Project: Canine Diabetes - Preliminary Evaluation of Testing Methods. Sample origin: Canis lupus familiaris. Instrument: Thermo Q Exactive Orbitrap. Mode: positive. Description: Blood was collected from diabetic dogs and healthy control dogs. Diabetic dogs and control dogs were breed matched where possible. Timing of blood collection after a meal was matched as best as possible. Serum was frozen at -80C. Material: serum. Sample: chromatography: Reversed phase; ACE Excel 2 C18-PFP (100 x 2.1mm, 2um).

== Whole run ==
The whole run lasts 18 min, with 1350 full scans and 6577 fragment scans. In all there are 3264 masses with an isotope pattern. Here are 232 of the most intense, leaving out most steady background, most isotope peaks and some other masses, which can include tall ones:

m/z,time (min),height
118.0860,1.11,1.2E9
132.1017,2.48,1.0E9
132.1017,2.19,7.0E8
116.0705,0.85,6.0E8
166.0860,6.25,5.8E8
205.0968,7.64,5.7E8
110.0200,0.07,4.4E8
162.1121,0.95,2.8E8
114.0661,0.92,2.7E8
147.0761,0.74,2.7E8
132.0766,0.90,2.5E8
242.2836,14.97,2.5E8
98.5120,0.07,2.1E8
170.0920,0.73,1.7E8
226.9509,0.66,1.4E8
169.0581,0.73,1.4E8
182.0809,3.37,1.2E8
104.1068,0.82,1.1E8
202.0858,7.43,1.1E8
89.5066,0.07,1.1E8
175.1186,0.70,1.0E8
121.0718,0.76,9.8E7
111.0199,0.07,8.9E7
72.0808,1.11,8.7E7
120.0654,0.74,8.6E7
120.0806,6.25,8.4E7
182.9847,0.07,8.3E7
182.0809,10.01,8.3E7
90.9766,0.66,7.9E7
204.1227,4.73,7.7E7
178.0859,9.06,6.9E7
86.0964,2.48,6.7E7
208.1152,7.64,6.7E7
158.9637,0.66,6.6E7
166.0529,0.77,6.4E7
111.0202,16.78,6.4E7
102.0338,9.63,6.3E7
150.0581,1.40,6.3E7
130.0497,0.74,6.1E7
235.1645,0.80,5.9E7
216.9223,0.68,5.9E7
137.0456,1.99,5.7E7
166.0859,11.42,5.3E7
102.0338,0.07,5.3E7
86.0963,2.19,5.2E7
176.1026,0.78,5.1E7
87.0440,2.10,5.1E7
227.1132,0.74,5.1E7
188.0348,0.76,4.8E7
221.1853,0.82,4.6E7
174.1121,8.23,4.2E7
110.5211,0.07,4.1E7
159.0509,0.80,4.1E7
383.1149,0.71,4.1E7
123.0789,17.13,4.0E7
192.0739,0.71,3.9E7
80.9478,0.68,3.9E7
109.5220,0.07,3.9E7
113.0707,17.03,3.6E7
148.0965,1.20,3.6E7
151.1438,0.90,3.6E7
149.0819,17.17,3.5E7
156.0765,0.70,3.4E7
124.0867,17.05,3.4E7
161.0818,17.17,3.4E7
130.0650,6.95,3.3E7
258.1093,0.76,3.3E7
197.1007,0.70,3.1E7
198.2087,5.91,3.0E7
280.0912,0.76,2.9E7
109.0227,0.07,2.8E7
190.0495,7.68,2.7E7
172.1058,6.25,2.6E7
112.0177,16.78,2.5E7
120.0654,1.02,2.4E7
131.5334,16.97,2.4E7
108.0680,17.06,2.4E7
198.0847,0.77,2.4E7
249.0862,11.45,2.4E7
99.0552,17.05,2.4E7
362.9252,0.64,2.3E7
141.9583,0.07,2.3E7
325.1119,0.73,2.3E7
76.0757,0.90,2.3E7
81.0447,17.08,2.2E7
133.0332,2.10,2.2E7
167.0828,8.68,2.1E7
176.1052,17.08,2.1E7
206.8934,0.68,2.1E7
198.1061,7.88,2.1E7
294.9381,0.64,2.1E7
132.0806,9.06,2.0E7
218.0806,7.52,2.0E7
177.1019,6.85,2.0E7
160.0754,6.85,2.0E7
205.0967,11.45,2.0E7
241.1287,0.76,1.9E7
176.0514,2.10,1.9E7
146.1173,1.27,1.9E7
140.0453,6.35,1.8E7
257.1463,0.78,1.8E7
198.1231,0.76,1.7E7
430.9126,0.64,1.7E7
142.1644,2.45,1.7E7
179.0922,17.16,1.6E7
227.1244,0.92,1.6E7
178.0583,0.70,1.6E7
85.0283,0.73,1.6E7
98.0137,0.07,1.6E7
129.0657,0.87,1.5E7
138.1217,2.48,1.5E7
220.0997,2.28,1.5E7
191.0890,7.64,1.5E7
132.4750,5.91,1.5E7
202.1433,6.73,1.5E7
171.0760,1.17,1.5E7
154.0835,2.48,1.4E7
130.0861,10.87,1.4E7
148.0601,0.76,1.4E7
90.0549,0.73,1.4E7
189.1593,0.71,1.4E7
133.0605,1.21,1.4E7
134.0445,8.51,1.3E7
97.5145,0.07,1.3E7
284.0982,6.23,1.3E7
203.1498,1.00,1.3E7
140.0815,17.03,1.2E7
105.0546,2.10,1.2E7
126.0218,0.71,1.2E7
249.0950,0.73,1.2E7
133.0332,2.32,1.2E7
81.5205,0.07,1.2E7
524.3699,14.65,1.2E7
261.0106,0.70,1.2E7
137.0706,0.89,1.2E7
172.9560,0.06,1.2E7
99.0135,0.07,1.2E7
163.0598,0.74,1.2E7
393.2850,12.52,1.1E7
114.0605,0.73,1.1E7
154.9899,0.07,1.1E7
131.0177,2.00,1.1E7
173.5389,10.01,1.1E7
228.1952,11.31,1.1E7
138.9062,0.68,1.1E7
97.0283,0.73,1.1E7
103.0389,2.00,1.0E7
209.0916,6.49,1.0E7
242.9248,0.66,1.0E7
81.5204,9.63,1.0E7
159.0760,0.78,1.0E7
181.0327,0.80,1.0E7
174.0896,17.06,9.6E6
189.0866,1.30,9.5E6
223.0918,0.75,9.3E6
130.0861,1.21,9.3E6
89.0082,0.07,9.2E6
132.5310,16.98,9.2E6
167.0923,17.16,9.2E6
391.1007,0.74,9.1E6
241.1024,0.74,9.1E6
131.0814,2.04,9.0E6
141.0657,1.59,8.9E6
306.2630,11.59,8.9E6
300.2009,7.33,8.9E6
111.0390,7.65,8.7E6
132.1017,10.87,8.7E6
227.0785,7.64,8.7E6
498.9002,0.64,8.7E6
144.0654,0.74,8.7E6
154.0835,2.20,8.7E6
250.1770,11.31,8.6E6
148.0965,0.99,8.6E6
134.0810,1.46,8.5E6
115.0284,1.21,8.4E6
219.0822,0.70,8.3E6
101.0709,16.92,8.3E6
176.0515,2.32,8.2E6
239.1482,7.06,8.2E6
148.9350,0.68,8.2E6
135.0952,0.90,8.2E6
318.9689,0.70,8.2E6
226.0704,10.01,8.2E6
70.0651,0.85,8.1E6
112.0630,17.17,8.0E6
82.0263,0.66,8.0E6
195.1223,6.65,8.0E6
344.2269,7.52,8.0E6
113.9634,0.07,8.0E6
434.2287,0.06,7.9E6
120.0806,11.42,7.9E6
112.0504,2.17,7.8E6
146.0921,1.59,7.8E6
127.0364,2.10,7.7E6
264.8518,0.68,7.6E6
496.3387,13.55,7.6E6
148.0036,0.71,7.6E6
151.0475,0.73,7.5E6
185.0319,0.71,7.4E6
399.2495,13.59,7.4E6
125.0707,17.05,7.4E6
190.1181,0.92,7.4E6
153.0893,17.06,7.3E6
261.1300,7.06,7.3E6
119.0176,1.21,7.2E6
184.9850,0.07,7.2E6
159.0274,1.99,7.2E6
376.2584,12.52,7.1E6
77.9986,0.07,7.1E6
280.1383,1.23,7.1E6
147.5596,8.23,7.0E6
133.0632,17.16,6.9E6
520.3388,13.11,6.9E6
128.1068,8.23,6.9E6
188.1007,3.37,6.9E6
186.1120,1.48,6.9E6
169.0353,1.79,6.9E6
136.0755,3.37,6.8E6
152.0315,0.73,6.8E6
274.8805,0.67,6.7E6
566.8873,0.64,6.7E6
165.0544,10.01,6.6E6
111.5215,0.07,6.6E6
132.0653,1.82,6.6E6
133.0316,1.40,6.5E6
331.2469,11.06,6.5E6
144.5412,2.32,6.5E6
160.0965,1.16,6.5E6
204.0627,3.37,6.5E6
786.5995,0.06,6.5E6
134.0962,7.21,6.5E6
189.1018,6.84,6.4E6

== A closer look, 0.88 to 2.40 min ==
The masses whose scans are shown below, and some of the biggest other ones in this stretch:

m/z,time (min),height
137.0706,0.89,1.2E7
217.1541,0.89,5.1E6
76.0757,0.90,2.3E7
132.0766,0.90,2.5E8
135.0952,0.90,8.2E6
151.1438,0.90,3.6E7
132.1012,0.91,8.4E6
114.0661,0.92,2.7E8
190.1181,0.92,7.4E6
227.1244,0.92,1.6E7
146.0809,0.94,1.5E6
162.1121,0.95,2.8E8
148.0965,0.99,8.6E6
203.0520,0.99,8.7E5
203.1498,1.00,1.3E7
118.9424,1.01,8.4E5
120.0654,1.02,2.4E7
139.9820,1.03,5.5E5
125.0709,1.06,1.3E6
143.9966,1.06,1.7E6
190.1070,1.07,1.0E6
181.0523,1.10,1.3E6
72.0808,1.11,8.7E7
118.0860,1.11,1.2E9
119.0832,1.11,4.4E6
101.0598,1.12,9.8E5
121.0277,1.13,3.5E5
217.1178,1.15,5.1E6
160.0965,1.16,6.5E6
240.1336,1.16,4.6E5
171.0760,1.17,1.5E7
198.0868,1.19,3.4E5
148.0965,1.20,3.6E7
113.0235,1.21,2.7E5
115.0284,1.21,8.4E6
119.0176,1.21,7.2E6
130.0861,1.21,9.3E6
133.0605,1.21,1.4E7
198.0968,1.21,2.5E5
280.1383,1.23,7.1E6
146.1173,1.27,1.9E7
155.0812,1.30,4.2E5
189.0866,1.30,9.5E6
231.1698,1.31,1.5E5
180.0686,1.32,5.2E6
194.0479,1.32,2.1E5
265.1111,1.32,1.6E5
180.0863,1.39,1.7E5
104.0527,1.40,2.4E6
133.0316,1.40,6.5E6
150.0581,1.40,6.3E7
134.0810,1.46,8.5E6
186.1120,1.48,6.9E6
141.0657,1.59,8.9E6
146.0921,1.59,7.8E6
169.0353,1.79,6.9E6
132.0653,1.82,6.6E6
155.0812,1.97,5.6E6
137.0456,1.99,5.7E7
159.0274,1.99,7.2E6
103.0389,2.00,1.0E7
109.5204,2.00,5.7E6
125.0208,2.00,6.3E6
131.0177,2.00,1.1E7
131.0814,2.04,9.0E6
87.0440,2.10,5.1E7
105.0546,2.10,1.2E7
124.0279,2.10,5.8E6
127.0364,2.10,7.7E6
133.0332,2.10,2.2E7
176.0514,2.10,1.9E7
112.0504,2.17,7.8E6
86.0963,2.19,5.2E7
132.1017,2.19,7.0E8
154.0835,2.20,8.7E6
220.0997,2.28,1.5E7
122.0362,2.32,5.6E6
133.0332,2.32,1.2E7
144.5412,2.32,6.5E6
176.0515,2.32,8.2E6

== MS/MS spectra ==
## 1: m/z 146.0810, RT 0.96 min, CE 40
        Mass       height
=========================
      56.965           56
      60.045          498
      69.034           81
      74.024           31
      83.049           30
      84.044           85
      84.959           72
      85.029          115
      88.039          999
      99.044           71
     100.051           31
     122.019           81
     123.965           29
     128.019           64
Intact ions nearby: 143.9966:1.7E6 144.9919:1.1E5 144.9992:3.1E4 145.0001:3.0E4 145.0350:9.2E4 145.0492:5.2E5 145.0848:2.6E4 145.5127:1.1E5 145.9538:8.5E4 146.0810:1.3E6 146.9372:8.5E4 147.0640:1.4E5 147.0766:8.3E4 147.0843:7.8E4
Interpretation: C6H12NO3+; most likely C6H11NO3 as [M+H]+. No structure assigned. Estimated probability 0.73.
Peak formulas, by exact mass:
- 60.045 = C2H6NO+ (C4H6O2 lost)
- 69.034 = C4H5O+ (C2H7NO2 lost)
- 84.044 = C4H6NO+ (C2H6O2 lost)
- 85.029 = C4H5O2+ (C2H7NO lost)
- 88.039 = C3H6NO2+ (C3H6O lost)
- 99.044 = C5H7O2+ (CH5NO lost)

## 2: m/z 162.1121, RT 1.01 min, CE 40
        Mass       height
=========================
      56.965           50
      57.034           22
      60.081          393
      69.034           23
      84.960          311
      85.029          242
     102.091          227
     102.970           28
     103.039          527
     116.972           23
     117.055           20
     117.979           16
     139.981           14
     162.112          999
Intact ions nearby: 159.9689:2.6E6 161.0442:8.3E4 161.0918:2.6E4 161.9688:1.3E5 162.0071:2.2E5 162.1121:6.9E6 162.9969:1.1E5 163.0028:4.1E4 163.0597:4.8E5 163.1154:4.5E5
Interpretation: Composition C7H16NO3+; not identified further. Estimated probability 1.00. Class: Organonitrogen compounds.
Peak formulas, by exact mass:
- 57.034 = C3H5O+ (C4H11NO2 lost)
- 60.081 = C3H10N+ (C4H6O3 lost)
- 69.034 = C4H5O+
- 85.029 = C4H5O2+
- 102.091 = C5H12NO+ (C2H4O2 lost)
- 103.039 = C4H7O3+ (C3H9N lost)
- 162.112 = precursor

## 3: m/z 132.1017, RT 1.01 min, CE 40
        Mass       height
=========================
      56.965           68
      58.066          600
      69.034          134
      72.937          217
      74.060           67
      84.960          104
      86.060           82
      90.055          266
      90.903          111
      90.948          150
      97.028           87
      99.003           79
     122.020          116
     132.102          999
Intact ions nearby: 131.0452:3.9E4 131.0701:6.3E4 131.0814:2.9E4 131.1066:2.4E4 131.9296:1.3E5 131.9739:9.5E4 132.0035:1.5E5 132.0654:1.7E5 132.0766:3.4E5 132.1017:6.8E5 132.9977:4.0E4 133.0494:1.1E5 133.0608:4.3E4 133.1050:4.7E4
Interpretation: Composition C6H14NO2+; not identified further. Estimated probability 0.99. Class: Carboxylic acids and derivatives.
Candidates for C6H14NO2 [M]+, with the chance of each:
- carboxymethyl-ethyl-dimethylazanium, CC[N+](C)(C)CC(=O)O (0.06)
- (2-methoxy-2-oxoethyl)-trimethylazanium, COC(=O)C[N+](C)(C)C (0.04)
- something else (0.90)
Peak formulas, by exact mass:
- 58.066 = C3H8N+ (C3H6O2 lost)
- 69.034 = C4H5O+
- 74.060 = C3H8NO+ (C3H6O lost)
- 86.060 = C4H8NO+ (C2H6O lost)
- 90.055 = C3H8NO2+ (C3H6 lost)
- 132.102 = precursor

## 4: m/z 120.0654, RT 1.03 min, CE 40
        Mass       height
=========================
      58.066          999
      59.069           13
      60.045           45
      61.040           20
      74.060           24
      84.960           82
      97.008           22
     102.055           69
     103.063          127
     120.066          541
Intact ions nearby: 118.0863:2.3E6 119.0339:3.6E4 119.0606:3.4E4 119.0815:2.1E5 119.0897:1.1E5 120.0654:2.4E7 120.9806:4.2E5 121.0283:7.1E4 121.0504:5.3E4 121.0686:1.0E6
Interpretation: Composition C4H10NO3+; not identified further. Estimated probability 1.00. Class: Carboxylic acids and derivatives.
Candidates for C4H9NO3 [M+H]+, with the chance of each:
- 2-hydroxy-N,N-dimethyl-2-oxoethanamine oxide, C[N+](C)([O-])CC(=O)O (in silico) (0.07)
- 2-[hydroxy(methyl)amino]propanoic acid, CC(C(=O)O)N(C)O (in silico) (0.04)
- something else (0.89)
Peak formulas, by exact mass:
- 58.066 = C3H8N+ (CH2O3 lost)
- 60.045 = C2H6NO+ (C2H4O2 lost)
- 102.055 = C4H8NO2+ (H2O lost)
- 120.066 = precursor

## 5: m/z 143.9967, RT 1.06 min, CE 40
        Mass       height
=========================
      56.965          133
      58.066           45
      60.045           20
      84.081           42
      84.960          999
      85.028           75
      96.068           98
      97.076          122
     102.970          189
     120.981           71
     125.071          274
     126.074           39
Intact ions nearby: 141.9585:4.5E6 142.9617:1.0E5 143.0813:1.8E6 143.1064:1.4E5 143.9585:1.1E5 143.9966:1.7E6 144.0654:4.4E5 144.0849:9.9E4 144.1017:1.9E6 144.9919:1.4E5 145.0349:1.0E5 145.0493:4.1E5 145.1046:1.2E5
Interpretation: No confident match or formula. The spectrum may be mixed.

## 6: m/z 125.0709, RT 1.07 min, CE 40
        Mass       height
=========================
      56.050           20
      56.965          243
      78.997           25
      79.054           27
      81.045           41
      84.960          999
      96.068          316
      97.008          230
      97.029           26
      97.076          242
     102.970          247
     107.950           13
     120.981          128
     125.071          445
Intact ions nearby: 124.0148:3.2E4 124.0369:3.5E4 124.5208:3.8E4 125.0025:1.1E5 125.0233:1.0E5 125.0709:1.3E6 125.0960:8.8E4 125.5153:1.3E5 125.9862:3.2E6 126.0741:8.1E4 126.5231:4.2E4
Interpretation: C6H9N2O+; most likely C6H8N2O as [M+H]+. No structure assigned. Much of the strong signal is not assigned to this ion.

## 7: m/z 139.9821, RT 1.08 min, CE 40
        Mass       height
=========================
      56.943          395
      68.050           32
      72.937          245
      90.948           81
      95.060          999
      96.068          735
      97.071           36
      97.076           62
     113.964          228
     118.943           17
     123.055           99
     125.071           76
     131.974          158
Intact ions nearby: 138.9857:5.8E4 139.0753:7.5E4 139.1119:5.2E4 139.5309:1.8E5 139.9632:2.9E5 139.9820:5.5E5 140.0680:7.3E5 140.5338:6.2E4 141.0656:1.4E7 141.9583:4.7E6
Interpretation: Likely inorganic or metal-containing ion. A better scan would help confirm this. Estimated probability 0.78. The spectrum may be mixed.

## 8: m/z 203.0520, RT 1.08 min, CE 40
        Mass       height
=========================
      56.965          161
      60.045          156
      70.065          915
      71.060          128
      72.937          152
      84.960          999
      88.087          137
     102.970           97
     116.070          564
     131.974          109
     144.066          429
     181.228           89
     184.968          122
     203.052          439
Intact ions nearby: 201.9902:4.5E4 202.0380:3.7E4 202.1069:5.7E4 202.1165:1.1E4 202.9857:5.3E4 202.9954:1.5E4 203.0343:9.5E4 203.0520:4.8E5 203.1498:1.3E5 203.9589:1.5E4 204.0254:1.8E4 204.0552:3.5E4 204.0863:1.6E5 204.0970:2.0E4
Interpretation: No confident match or formula.

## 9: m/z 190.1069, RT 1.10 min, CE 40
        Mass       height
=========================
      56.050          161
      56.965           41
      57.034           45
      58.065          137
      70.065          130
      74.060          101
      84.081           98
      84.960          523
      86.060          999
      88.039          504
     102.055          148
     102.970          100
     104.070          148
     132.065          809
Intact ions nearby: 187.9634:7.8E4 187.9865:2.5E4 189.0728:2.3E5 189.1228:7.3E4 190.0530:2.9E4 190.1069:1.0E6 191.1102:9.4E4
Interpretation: Composition C8H16NO4+; not identified further. Estimated probability 1.00. Class: Carboxylic acids and derivatives.
Peak formulas, by exact mass:
- 56.050 = C3H6N+ (C5H10O4 lost)
- 57.034 = C3H5O+ (C5H11NO3 lost)
- 58.065 = C3H8N+ (C5H8O4 lost)
- 70.065 = C4H8N+ (C4H8O4 lost)
- 74.060 = C3H8NO+ (C5H8O3 lost)
- 84.081 = C5H10N+ (C3H6O4 lost)
- 86.060 = C4H8NO+ (C4H8O3 lost)
- 88.039 = C3H6NO2+ (C5H10O2 lost)
- 102.055 = C4H8NO2+ (C4H8O2 lost)
- 104.070 = C4H10NO2+ (C4H6O2 lost)
- 132.065 = C5H10NO3+ (C3H6O lost)

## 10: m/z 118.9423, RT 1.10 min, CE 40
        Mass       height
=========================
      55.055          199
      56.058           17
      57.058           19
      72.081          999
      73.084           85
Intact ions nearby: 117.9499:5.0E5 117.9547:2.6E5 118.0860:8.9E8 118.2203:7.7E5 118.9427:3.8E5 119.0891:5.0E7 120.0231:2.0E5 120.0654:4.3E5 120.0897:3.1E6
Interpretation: Reads as iron adduct ion (FeCH3O3+). A better scan would help confirm this. Estimated probability 0.95. The spectrum may be mixed.

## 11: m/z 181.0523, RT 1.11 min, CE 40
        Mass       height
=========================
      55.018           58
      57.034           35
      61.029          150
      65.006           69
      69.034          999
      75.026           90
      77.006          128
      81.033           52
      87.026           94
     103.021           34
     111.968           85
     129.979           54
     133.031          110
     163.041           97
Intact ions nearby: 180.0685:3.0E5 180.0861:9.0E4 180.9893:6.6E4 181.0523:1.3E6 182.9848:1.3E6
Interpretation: C6H13O4S+; most likely C6H12O4S as [M+H]+. No structure assigned. Estimated probability 0.84.
Candidates for C6H12O4S [M+H]+, with the chance of each:
- C[S+]([O-])C=CC(O)C(O)CO (in silico) (0.07)
- 5-(hydroxymethyl)-3-methylsulfanyloxolane-2,4-diol, CSC1C(O)OC(CO)C1O (0.04)
- 2-(hydroxymethyl)-4-methylsulfanyloxolane-3,4-diol, CSC1(O)COC(CO)C1O (0.03)
- something else (0.86)
Peak formulas, by exact mass:
- 55.018 = C3H3O+
- 61.029 = C2H5O2+ (C4H8O2S lost)
- 65.006 = CH5OS+ (C5H8O3 lost)
- 69.034 = C4H5O+
- 75.026 = C3H7S+ (C3H6O4 lost)
- 77.006 = C2H5OS+ (C4H8O3 lost)
- 81.033 = C5H5O+
- 87.026 = C4H7S+ (C2H6O4 lost)
- 133.031 = C5H9O2S+ (CH4O2 lost)
- 163.041 = C6H11O3S+ (H2O lost)

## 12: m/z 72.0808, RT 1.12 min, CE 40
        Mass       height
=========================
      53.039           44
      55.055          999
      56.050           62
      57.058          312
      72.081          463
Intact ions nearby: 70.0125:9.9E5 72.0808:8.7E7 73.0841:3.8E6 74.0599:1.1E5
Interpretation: Composition C4H10N+; not identified further. Estimated probability 1.00.
Peak formulas, by exact mass:
- 55.055 = C4H7+ (NH3 lost)
- 56.050 = C3H6N+ (CH4 lost)
- 72.081 = precursor

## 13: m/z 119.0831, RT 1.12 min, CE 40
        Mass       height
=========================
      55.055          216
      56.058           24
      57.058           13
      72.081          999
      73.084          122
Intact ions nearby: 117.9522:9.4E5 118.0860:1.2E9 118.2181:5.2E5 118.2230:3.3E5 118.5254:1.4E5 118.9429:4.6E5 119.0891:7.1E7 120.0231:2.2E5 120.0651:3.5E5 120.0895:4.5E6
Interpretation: No annotation. The spectrum may be mixed.

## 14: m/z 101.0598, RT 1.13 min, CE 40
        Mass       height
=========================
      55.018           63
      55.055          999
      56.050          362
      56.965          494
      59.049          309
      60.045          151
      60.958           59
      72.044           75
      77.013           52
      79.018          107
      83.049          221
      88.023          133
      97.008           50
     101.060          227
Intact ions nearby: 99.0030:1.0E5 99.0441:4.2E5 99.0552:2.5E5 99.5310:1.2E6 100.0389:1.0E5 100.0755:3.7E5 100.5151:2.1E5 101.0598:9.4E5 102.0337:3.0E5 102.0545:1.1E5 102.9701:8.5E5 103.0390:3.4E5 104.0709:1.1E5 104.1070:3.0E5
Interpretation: C5H9O2+; most likely C5H8O2 as [M+H]+. No structure assigned. Estimated probability 0.93.
Candidates for C5H8O2 [M+H]+, with the chance of each:
- 5-valerolactone, O=C1CCCCO1 (0.47)
- 4-pentenoic acid, C=CCCC(=O)O (0.05)
- Gamma-Valerolactone, CC1CCC(=O)O1 (0.05)
- Glutaraldehyde, O=CCCCC=O (0.03)
- something else (0.40)
Peak formulas, by exact mass:
- 55.018 = C3H3O+ (C2H6O lost)
- 55.055 = C4H7+ (CH2O2 lost)
- 59.049 = C3H7O+ (C2H2O lost)
- 83.049 = C5H7O+ (H2O lost)
- 101.060 = precursor

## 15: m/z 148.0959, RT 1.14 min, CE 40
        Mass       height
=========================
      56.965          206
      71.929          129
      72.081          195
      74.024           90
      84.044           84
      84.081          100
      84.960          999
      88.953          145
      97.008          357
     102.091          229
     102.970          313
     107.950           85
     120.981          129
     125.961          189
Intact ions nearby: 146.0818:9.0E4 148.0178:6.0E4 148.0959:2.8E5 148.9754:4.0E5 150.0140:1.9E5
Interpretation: Ion formula probably C6H14NO3+. Much of the strong signal is not assigned to this ion.

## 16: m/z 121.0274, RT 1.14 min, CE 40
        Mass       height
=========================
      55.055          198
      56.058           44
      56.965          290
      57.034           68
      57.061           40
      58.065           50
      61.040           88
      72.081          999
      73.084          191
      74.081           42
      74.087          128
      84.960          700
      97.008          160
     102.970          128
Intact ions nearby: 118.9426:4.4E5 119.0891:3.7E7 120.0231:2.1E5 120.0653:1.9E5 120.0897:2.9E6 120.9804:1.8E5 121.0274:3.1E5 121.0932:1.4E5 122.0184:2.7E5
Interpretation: Unassigned. The spectrum may be mixed.

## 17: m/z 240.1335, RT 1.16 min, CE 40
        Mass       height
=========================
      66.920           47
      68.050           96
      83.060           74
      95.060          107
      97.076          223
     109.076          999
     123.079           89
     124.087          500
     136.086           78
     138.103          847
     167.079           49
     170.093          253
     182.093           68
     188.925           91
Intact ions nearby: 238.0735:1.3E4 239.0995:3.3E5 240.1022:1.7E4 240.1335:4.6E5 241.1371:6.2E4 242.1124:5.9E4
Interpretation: Ion formula probably C11H18N3O3+. Estimated probability 0.55.
Peak formulas, by exact mass:
- 68.050 = C4H6N+ (C7H12N2O3 lost)
- 83.060 = C4H7N2+ (C7H11NO3 lost)
- 95.060 = C5H7N2+ (C6H11NO3 lost)
- 97.076 = C5H9N2+ (C6H9NO3 lost)
- 109.076 = C6H9N2+ (C5H9NO3 lost)
- 124.087 = C6H10N3+ (C5H8O3 lost)
- 136.086 = C7H10N3+ (C4H8O3 lost)
- 138.103 = C7H12N3+ (C4H6O3 lost)
- 170.093 = C7H12N3O2+ (C4H6O lost)
- 182.093 = C8H12N3O2+ (C3H6O lost)

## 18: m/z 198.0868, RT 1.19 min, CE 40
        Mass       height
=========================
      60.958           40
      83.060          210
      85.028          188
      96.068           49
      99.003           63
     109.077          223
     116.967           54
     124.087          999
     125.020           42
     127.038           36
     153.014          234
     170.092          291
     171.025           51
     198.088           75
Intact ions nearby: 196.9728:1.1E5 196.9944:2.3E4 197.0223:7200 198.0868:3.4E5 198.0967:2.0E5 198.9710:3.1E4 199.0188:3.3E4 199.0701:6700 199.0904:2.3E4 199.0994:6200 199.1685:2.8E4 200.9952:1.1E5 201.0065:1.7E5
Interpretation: C8H12N3O3+; most likely C8H11N3O3 as [M+H]+. No structure assigned. Estimated probability 0.97. Class: Carboxylic acids and derivatives.
Candidates for C8H11N3O3 [M+H]+, with the chance of each:
- 2-formamido-3-(1-methylimidazol-4-yl)propanoic acid, Cn1cnc(CC(NC=O)C(=O)O)c1 (0.06)
- 2-formamido-3-(3-methylimidazol-4-yl)propanoic acid, Cn1cncc1CC(NC=O)C(=O)O (0.05)
- something else (0.89)
Peak formulas, by exact mass:
- 83.060 = C4H7N2+ (C4H5NO3 lost)
- 85.028 = C4H5O2+ (C4H7N3O lost)
- 109.077 = C6H9N2+ (C2H3NO3 lost)
- 124.087 = C6H10N3+ (C2H2O3 lost)
- 170.092 = C7H12N3O2+ (CO lost)
- 198.088 = precursor

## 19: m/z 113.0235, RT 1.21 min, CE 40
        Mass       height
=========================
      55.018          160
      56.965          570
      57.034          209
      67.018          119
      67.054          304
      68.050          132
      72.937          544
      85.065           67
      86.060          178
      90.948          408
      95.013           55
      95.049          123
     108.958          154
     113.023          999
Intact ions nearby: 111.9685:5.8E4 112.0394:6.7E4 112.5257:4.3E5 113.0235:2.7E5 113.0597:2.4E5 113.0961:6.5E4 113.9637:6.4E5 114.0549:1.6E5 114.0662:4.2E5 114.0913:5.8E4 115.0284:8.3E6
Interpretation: Ion formula probably C5H5O3+. The call may need more than this one scan. Much of the strong signal is not assigned to this ion. The spectrum may be mixed.

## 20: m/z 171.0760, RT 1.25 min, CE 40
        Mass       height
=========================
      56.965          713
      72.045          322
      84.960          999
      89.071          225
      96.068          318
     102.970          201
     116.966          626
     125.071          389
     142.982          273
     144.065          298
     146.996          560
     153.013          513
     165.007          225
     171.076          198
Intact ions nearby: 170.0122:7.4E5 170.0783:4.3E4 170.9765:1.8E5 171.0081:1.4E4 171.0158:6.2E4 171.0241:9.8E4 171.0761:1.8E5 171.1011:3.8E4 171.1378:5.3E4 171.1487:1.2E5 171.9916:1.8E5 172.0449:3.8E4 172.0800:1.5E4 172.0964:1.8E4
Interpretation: Ion formula probably C7H11N2O3+. A better scan would help confirm this. Much of the strong signal is not assigned to this ion. The spectrum may be mixed.

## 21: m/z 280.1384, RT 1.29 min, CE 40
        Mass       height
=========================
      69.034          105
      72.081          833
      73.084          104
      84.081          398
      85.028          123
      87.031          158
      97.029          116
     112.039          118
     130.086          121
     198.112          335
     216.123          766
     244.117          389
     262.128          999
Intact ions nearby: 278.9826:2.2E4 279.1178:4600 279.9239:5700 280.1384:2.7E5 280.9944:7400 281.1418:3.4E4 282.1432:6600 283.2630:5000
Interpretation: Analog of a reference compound (CC(C)(C)C(N)C(=O)OCC(=O)C(O)C(O)C(O)CO); mass difference -14.0157, -CH2. (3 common, 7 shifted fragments) Likely C11H21NO7, observed as [M+H]+. The link is tentative.
Peak formulas, by exact mass:
- 72.081 = C4H10N+
- 84.081 = C5H10N+ (C6H12O7 lost)
- 85.028 = C4H5O2+ (C7H17NO5 lost)
- 97.029 = C5H5O2+
- 130.086 = C6H12NO2+ (C5H10O5 lost)
- 198.112 = C10H16NO3+
- 216.123 = C10H18NO4+ (CH2O2 + H2O lost)
- 262.128 = C11H20NO6+ (H2O lost)

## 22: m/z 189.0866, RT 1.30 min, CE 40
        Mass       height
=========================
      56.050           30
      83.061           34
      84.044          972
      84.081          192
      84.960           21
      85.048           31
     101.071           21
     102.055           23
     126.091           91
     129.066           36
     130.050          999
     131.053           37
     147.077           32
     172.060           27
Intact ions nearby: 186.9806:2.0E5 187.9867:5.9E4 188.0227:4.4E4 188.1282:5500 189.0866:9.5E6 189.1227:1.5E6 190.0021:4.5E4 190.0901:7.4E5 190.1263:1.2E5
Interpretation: [M+H]+, C7H12N2O4, CC(O)=NC(CCC(=N)O)C(=O)O, Aceglutamide [level 2]. Class: Organic acids and derivatives / Carboxylic acids and derivatives.
Peak formulas, by exact mass:
- 56.050 = C3H6N+ (C4H7NO4 lost)
- 84.044 = C4H6NO+ (C3H7NO3 lost)
- 84.081 = C5H10N+ (C2H3NO4 lost)
- 101.071 = C4H9N2O+ (C3H4O3 lost)
- 129.066 = C5H9N2O2+ (C2H4O2 lost)
- 130.050 = C5H8NO3+ (C2H5NO lost)
- 172.060 = C7H10NO4+ (NH3 lost)

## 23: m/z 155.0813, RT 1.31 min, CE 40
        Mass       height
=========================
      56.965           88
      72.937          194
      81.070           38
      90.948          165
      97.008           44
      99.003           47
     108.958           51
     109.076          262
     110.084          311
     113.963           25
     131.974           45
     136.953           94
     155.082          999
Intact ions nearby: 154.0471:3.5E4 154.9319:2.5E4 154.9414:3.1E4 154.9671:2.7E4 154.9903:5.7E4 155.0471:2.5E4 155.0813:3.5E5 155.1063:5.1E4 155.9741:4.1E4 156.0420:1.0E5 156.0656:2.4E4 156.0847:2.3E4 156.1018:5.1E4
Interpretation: Composition C7H11N2O2+; not identified further.

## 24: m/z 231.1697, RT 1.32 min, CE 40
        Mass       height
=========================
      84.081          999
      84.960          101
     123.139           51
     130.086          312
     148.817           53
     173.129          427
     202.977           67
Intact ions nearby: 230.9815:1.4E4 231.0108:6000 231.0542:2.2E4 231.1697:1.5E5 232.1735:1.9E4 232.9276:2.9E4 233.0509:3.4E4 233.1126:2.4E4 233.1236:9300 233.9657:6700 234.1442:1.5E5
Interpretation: Tentatively Lys-C5:0, CCCCC(=O)NC(CCCCN)C(=O)O or a related isomer (C11H22N2O3, [M+H]+). This structure is predicted, not taken from a compound database. Estimated probability 0.72. Class: Carboxylic acids and derivatives.
Peak formulas, by exact mass:
- 84.081 = C5H10N+ (C6H13NO3 lost)
- 130.086 = C6H12NO2+ (C5H11NO lost)
- 173.129 = C8H17N2O2+ (C3H6O lost)

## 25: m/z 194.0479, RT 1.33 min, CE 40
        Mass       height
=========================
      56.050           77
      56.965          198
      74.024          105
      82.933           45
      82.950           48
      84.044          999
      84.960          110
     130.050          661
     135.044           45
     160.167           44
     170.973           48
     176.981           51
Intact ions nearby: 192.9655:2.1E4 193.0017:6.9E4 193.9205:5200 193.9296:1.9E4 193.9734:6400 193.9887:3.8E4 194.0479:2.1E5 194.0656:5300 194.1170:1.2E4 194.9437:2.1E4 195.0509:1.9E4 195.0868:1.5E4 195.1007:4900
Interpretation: C6H12NO4S+; most likely C6H11NO4S as [M+H]+. No structure assigned. Estimated probability 0.95. Class: Carboxylic acids and derivatives.
Peak formulas, by exact mass:
- 56.050 = C3H6N+ (C3H6O4S lost)
- 74.024 = C2H4NO2+ (C4H8O2S lost)
- 84.044 = C4H6NO+ (C2H6O3S lost)
- 130.050 = C5H8NO3+ (CH4OS lost)

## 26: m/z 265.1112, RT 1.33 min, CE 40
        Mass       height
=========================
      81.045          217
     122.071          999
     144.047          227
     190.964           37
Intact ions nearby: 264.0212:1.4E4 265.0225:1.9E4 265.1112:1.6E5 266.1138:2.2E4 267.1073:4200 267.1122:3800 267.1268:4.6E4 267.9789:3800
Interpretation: Composition C12H17N4OS+; not identified further. Estimated probability 1.00. Class: Diazines.
Peak formulas, by exact mass:
- 81.045 = C4H5N2+ (C8H12N2OS lost)
- 122.071 = C6H8N3+ (C6H9NOS lost)
- 144.047 = C6H10NOS+ (C6H7N3 lost)

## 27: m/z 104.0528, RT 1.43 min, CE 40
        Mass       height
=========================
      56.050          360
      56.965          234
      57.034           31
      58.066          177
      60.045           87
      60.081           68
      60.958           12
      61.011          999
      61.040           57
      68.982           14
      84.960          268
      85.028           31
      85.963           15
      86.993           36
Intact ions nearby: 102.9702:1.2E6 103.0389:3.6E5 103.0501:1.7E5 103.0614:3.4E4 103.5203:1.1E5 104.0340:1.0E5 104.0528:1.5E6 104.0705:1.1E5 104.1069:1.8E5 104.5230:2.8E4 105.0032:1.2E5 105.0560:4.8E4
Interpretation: Composition C4H10NS+; not identified further. Possibly formed in the source. Estimated probability 0.98.
Peak formulas, by exact mass:
- 56.050 = C3H6N+ (CH4S lost)
- 58.066 = C3H8N+ (CH2S lost)
- 60.081 = C3H10N+ (CS lost)
- 61.011 = C2H5S+ (C2H5N lost)

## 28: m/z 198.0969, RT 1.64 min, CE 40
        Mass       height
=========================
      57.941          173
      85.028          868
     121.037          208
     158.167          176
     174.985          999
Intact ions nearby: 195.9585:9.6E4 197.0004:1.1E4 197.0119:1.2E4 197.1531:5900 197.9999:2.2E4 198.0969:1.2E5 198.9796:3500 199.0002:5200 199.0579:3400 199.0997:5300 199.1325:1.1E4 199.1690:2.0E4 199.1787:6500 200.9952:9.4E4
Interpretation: Ion formula probably C6H16NO6+. Much of the strong signal is not assigned to this ion.

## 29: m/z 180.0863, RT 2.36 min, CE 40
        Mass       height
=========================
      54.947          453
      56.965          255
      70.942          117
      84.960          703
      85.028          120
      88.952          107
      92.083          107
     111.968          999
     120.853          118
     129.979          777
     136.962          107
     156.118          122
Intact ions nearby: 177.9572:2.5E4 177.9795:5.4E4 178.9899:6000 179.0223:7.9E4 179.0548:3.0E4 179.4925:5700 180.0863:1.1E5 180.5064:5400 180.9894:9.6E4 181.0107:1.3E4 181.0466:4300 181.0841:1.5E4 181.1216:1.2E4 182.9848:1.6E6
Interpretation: Likely inorganic or metal-containing ion. Estimated probability 0.80.

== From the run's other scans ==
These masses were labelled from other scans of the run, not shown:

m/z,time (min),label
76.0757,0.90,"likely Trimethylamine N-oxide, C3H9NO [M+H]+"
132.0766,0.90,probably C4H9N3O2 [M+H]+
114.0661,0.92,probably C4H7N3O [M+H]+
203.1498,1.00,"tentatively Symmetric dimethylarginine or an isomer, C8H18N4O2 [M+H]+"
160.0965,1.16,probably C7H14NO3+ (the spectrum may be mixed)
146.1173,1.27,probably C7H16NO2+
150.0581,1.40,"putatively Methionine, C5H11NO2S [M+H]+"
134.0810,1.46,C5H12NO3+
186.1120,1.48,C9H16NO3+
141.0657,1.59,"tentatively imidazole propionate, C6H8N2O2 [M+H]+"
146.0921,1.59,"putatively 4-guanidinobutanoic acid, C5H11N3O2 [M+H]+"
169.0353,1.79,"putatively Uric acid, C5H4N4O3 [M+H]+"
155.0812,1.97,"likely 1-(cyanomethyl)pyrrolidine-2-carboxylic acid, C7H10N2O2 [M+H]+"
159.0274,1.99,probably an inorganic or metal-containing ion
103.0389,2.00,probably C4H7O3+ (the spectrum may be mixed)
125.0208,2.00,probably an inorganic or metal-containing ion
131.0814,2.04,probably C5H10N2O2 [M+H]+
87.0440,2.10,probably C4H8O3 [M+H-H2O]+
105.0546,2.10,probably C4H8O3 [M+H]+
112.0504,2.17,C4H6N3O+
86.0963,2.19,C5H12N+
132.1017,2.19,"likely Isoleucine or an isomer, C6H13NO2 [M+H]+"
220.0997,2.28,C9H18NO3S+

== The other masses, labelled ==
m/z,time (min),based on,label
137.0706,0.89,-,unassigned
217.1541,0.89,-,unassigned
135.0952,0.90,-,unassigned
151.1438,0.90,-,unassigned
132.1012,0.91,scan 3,C6H14NO2+
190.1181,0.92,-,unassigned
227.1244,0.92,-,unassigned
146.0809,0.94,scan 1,probably C6H11NO3 [M+H]+
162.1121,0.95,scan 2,C7H16NO3+
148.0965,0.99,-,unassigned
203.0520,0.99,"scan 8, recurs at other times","unassigned (perhaps background, or a peak's tail)"
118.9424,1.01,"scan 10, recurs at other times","probably an iron adduct ion (perhaps background, or a peak's tail)"
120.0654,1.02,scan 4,C4H10NO3+
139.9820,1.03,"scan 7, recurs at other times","probably an inorganic or metal-containing ion (perhaps background, or a peak's tail)"
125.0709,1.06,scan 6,probably C6H8N2O [M+H]+ (the spectrum may be mixed)
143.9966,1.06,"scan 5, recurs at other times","unassigned (perhaps background, or a peak's tail)"
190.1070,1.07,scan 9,C8H16NO4+
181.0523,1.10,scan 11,probably C6H12O4S [M+H]+
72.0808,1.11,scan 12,C4H10N+
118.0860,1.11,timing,probably [M+NH4]+ of the molecule that gives 101.0598 (C5H8O2)
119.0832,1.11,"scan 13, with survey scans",probably an isotope peak of 118.0860
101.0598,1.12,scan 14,probably C5H8O2 [M+H]+
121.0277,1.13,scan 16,unassigned
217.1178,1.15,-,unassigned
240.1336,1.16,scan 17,tentatively C11H18N3O3+
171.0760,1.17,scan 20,tentatively C7H11N2O3+ (the spectrum may be mixed)
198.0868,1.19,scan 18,probably C8H11N3O3 [M+H]+
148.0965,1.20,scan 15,tentatively C6H14NO3+ (the spectrum may be mixed)
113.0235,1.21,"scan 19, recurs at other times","tentatively C5H5O3+ (the spectrum may be mixed) (perhaps background, or a peak's tail)"
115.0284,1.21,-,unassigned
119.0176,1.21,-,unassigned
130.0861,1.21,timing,probably an in-source fragment of the molecule that gives 280.1383 (C11H21NO7)
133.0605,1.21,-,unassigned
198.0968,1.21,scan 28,tentatively C6H16NO6+ (the spectrum may be mixed)
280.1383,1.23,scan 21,probably C11H21NO7 [M+H]+
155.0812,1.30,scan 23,probably C7H11N2O2+
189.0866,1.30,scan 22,"putatively Aceglutamide, C7H12N2O4 [M+H]+"
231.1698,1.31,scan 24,"tentatively Lys-C5:0 or an isomer, C11H22N2O3 [M+H]+"
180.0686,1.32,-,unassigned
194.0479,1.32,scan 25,probably C6H11NO4S [M+H]+
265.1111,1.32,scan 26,C12H17N4OS+
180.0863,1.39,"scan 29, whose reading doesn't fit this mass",unassigned
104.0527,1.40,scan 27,probably C4H10NS+
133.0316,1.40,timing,probably [M+H-NH3]+ of the molecule that gives 150.0581 (putatively Methionine)
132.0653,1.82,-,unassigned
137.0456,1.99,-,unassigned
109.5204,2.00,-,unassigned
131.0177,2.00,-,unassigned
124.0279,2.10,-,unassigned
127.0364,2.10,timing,probably [M+Na]+ of the molecule that gives 105.0546 (C4H8O3)
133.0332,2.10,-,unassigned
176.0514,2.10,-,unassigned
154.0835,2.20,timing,probably [M+Na]+ of the molecule that gives 132.1017 (likely Isoleucine or an isomer)
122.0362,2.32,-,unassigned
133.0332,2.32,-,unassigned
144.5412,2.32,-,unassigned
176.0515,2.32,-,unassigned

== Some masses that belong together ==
- At 1.12 min, 2 masses probably come from one molecule, C5H8O2: 101.0598 [M+H]+ and 118.0860 [M+NH4]+.
- At 1.23 min, 2 masses probably come from one molecule, C11H21NO7: 280.1383 [M+H]+ and 130.0861 fragment.
- At 1.40 min, 2 masses probably come from one molecule, putatively Methionine (C5H11NO2S): 150.0581 [M+H]+ and 133.0316 [M+H-NH3]+.
- At 2.10 min, 2 masses probably come from one molecule, C4H8O3: 105.0546 [M+H]+ and 127.0364 [M+Na]+.
- At 2.19 min, 2 masses probably come from one molecule, likely Isoleucine or an isomer (C6H13NO2): 132.1017 [M+H]+ and 154.0835 [M+Na]+.